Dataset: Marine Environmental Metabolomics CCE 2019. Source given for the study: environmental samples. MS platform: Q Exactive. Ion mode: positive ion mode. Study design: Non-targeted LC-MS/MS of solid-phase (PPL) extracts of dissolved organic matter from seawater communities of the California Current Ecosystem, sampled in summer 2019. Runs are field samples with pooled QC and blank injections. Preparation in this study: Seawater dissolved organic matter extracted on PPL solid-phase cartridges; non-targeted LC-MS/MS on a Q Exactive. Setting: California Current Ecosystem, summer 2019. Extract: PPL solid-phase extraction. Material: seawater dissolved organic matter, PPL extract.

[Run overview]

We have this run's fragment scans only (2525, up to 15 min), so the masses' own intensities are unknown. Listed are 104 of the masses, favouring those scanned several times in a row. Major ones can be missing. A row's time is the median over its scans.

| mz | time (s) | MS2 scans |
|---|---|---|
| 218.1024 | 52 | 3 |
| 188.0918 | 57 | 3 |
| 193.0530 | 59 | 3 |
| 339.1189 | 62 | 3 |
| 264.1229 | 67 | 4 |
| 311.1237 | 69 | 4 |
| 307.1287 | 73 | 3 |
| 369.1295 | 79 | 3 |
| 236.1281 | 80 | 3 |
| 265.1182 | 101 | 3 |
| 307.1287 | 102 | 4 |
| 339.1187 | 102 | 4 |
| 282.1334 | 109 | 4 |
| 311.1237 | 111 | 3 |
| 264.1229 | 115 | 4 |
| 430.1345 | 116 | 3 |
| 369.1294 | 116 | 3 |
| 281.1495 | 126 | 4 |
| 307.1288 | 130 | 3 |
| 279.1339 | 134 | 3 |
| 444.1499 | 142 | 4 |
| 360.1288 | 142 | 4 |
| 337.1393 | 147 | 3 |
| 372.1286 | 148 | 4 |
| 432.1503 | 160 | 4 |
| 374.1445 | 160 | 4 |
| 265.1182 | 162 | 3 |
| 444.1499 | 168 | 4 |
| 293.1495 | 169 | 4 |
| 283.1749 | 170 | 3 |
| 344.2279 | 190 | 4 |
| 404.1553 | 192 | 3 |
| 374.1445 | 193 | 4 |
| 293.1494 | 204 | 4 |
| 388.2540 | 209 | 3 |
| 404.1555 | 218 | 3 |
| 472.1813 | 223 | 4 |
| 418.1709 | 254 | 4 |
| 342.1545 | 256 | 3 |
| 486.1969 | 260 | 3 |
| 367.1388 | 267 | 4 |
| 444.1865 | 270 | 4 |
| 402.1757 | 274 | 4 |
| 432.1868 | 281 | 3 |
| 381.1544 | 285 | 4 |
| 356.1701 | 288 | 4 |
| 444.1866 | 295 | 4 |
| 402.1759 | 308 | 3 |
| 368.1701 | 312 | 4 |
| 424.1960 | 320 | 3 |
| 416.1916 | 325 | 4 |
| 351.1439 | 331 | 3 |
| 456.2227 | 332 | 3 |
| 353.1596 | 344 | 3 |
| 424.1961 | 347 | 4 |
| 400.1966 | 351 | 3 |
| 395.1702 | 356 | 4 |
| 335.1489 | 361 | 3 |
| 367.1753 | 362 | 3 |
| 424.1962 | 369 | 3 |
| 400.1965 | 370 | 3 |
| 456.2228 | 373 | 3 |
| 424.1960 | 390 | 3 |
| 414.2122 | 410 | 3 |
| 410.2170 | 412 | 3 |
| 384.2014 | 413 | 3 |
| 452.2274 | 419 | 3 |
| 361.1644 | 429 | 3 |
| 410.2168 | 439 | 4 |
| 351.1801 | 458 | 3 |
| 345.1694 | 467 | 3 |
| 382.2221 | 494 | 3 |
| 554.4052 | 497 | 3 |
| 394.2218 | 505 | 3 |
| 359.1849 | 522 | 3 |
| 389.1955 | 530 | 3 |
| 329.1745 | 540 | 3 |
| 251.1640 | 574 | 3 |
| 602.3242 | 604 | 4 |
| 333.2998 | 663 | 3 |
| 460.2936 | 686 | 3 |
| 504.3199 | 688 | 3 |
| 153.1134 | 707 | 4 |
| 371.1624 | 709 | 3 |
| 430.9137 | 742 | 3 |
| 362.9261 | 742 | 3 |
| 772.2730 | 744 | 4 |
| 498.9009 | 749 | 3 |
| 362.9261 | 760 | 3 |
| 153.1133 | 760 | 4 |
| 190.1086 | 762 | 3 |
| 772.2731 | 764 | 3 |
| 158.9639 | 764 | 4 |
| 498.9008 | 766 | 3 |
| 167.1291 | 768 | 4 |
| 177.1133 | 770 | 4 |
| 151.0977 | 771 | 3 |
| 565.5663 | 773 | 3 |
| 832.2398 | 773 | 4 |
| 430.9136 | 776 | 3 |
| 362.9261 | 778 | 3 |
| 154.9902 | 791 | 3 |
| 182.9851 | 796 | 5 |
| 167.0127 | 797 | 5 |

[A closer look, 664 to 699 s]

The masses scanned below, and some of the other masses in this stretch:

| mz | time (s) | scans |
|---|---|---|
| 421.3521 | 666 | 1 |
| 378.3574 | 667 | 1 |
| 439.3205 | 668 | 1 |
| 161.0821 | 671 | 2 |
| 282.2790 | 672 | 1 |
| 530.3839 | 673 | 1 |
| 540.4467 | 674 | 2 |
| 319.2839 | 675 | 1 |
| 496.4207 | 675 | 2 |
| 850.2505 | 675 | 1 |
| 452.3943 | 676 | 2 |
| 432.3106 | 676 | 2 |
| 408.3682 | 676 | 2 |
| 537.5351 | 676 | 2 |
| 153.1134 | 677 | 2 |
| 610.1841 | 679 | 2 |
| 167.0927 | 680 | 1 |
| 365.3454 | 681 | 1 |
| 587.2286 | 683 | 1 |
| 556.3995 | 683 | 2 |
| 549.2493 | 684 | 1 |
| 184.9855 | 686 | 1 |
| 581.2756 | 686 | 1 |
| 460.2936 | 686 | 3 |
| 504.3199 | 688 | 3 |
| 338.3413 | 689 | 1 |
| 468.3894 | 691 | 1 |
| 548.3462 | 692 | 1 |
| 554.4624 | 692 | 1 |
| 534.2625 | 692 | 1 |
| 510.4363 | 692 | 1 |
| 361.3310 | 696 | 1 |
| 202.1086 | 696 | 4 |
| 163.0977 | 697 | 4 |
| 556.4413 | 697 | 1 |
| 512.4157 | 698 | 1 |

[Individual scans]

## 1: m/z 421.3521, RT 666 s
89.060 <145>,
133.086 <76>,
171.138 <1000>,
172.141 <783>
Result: Likely formula C23H48O6 ([M+H]+, ion C23H49O6+).
Structure candidates for C23H48O6 [M+H]+, most likely first: 2-[2-[2-[2-(2-tridecoxyethoxy)ethoxy]ethoxy]ethoxy]ethanol, CCCCCCCCCCCCCOCCOCCOCCOCCOCCO 26% | not listed 74%

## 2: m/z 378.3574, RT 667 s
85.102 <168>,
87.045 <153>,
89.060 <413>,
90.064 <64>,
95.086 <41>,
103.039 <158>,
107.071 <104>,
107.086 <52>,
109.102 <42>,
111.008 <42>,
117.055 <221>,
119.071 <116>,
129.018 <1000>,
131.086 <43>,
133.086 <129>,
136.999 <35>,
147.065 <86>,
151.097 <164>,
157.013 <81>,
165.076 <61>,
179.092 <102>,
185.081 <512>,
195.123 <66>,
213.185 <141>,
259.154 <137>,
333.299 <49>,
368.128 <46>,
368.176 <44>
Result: Ion formula probably C21H48NO4+.

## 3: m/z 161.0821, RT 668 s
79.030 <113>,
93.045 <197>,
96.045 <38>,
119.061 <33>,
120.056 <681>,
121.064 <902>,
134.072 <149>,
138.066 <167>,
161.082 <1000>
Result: Assigned product ions: 134.072 C7H8N3+, 120.056 C6H6N3+, 93.045 C5H5N2+. The ion is C8H9N4+.

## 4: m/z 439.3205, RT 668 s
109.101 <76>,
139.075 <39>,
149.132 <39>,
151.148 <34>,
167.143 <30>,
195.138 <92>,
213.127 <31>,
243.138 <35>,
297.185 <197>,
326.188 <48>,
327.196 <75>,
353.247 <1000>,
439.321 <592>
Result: The ion is C29H43O3+.

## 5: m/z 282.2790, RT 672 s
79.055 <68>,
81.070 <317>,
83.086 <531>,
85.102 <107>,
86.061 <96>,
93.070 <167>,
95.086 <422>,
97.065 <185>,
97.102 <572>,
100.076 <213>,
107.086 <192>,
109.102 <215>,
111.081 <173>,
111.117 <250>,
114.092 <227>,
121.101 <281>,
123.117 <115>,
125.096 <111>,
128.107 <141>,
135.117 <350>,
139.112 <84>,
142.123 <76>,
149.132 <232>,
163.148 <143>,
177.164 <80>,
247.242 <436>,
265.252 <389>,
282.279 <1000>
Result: The ion is C18H36NO+. Class: Fatty Acyls. May be an in-source fragment.

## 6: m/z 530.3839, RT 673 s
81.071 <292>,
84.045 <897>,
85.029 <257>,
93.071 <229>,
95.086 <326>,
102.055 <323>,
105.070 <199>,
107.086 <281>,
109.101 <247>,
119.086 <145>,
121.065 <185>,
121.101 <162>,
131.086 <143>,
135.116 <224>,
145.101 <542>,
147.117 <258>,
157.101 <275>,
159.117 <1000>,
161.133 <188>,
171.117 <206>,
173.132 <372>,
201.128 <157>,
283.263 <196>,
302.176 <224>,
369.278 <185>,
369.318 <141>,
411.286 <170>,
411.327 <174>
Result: Assigned ions: 159.117 C12H15+, 84.045 C4H6NO+. Likely formula C32H51NO5 ([M+H]+, ion C32H52NO5+).

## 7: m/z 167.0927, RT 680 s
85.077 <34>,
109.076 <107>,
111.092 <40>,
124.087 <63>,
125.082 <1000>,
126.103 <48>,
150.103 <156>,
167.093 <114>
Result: Peaks explained: 125.082 C5H9N4+, 124.087 C6H10N3+, 111.092 C6H11N2+, 109.076 C6H9N2+. Likely formula C7H10N4O ([M+H]+, ion C7H11N4O+). Class: Organonitrogen compounds.
Structure candidates for C7H10N4O [M+H]+, most likely first: CC(=O)Nc1nc(C)nc(C)n1 (in silico) 6% | CC(=O)Nc1nnc(C)c(C)n1 (in silico) 5% | N-[6-(methylamino)pyrimidin-4-yl]acetamide, CNc1cc(NC(C)=O)ncn1 4% | not listed 85%

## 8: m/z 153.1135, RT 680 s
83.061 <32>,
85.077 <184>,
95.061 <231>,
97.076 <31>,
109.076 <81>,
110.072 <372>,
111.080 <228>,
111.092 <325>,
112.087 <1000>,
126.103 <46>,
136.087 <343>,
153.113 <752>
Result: Assigned product ions: 112.087 C5H10N3+, 110.072 C5H8N3+. The ion is C7H13N4+.

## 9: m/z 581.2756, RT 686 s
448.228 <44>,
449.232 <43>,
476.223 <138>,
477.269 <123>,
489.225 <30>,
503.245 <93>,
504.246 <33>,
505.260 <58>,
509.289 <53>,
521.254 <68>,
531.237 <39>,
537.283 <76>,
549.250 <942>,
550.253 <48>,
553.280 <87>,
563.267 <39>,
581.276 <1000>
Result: Likely formula C34H36N4O5 ([M+H]+, ion C34H37N4O5+). Class: Tetrapyrroles and derivatives.
Structure candidates for C34H36N4O5 [M+H]+, most likely first: C=CC1=C(C)c2cc3nc(c4c5[nH]c(cc6[nH]c(cc1n2)C(C)C6CC)c(C)c5C(=O)OC4=O)C(CCC(=O)OC)C3C 33% | not listed 67%

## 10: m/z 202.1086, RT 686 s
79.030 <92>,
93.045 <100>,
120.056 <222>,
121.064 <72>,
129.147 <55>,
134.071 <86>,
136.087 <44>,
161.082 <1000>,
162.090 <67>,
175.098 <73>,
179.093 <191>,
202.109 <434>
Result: Peaks explained: 161.082 C8H9N4+, 120.056 C6H6N3+, 93.045 C5H5N2+, 79.030 C4H3N2+. The ion is C10H12N5+.

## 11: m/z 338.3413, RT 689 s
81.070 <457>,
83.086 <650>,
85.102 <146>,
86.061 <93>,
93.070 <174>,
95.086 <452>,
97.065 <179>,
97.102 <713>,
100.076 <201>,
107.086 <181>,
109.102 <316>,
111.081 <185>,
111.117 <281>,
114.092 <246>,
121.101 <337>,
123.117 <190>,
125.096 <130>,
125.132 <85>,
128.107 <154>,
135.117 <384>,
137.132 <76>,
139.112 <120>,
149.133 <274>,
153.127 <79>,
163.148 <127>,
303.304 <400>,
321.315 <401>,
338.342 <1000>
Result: Fragments: 97.102 C7H13+, 83.086 C6H11+, 81.070 C6H9+. The ion is C22H44NO+. Class: Fatty Acyls.

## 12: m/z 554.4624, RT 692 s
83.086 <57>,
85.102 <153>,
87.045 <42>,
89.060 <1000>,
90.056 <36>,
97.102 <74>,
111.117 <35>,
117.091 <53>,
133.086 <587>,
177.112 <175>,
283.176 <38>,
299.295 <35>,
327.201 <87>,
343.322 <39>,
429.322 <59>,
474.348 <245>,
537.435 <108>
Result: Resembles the [M+NH4]+ spectrum of Polidocanol (CCCCCCCCCCCCOCCOCCOCCOCCOCCOCCOCCOCCOCCO, m/z 600.4681); the precursor differs by -CH2O2. 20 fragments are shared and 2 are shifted. Likely C29H60O8, observed as [M+NH4]+. The scaffold is a hypothesis.

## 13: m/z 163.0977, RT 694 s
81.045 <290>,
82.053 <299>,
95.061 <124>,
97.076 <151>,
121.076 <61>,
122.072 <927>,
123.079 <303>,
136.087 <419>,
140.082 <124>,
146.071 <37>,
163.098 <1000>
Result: Fragments: 136.087 C7H10N3+, 122.072 C6H8N3+, 97.076 C5H9N2+, 81.045 C4H5N2+. The ion is C8H11N4+.

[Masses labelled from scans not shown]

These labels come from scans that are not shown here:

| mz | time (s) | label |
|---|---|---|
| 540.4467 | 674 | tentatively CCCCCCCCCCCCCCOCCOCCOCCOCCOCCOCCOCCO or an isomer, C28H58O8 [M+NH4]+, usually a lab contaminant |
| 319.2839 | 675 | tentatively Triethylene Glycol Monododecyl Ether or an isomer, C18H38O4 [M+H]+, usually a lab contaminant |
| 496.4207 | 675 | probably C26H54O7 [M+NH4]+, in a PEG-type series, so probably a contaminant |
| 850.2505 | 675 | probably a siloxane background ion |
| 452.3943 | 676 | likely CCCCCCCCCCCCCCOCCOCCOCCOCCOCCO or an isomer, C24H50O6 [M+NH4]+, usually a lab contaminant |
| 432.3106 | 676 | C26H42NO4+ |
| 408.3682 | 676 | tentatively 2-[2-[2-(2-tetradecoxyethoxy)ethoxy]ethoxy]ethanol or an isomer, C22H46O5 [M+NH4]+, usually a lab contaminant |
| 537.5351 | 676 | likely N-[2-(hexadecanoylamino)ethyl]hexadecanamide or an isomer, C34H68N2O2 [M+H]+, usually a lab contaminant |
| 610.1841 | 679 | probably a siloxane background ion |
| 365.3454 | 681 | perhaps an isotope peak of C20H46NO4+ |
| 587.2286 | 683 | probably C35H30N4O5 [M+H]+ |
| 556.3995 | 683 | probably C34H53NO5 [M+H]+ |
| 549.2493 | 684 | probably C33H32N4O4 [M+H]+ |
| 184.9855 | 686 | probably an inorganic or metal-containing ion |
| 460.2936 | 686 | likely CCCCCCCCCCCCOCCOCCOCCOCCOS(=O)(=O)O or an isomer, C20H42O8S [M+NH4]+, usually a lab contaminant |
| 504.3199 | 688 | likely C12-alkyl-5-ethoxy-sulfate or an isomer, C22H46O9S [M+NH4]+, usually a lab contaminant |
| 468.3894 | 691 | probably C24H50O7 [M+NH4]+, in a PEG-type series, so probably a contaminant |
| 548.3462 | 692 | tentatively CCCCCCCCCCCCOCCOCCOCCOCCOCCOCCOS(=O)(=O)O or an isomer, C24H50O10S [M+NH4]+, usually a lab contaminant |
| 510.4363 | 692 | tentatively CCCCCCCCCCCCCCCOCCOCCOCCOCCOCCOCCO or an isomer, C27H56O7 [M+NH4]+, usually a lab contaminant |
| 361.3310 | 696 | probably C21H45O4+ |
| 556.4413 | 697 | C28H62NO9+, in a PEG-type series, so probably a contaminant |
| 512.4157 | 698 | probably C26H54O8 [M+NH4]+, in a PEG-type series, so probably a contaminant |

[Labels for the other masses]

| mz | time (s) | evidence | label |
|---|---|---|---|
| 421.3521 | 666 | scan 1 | probably C23H48O6 [M+H]+ |
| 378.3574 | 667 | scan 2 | tentatively C21H48NO4+, in a PEG-type series, so probably a contaminant |
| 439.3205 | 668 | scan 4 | probably C29H43O3+ |
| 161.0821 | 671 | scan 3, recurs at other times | C8H9N4+ (perhaps background, or a peak's tail) |
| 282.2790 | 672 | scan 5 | C18H36NO+ |
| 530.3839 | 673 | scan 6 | probably C32H51NO5 [M+H]+ |
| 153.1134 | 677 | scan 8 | C7H13N4+ |
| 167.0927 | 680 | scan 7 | probably C7H10N4O [M+H]+ |
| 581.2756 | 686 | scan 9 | probably C34H36N4O5 [M+H]+ |
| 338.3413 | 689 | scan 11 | C22H44NO+ |
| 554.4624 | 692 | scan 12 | probably C29H60O8 [M+NH4]+, in a PEG-type series, so probably a contaminant |
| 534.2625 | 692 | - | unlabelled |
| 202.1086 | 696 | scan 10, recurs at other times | C10H12N5+ (perhaps background, or a peak's tail) |
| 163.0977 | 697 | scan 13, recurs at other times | C8H11N4+ (perhaps background, or a peak's tail) |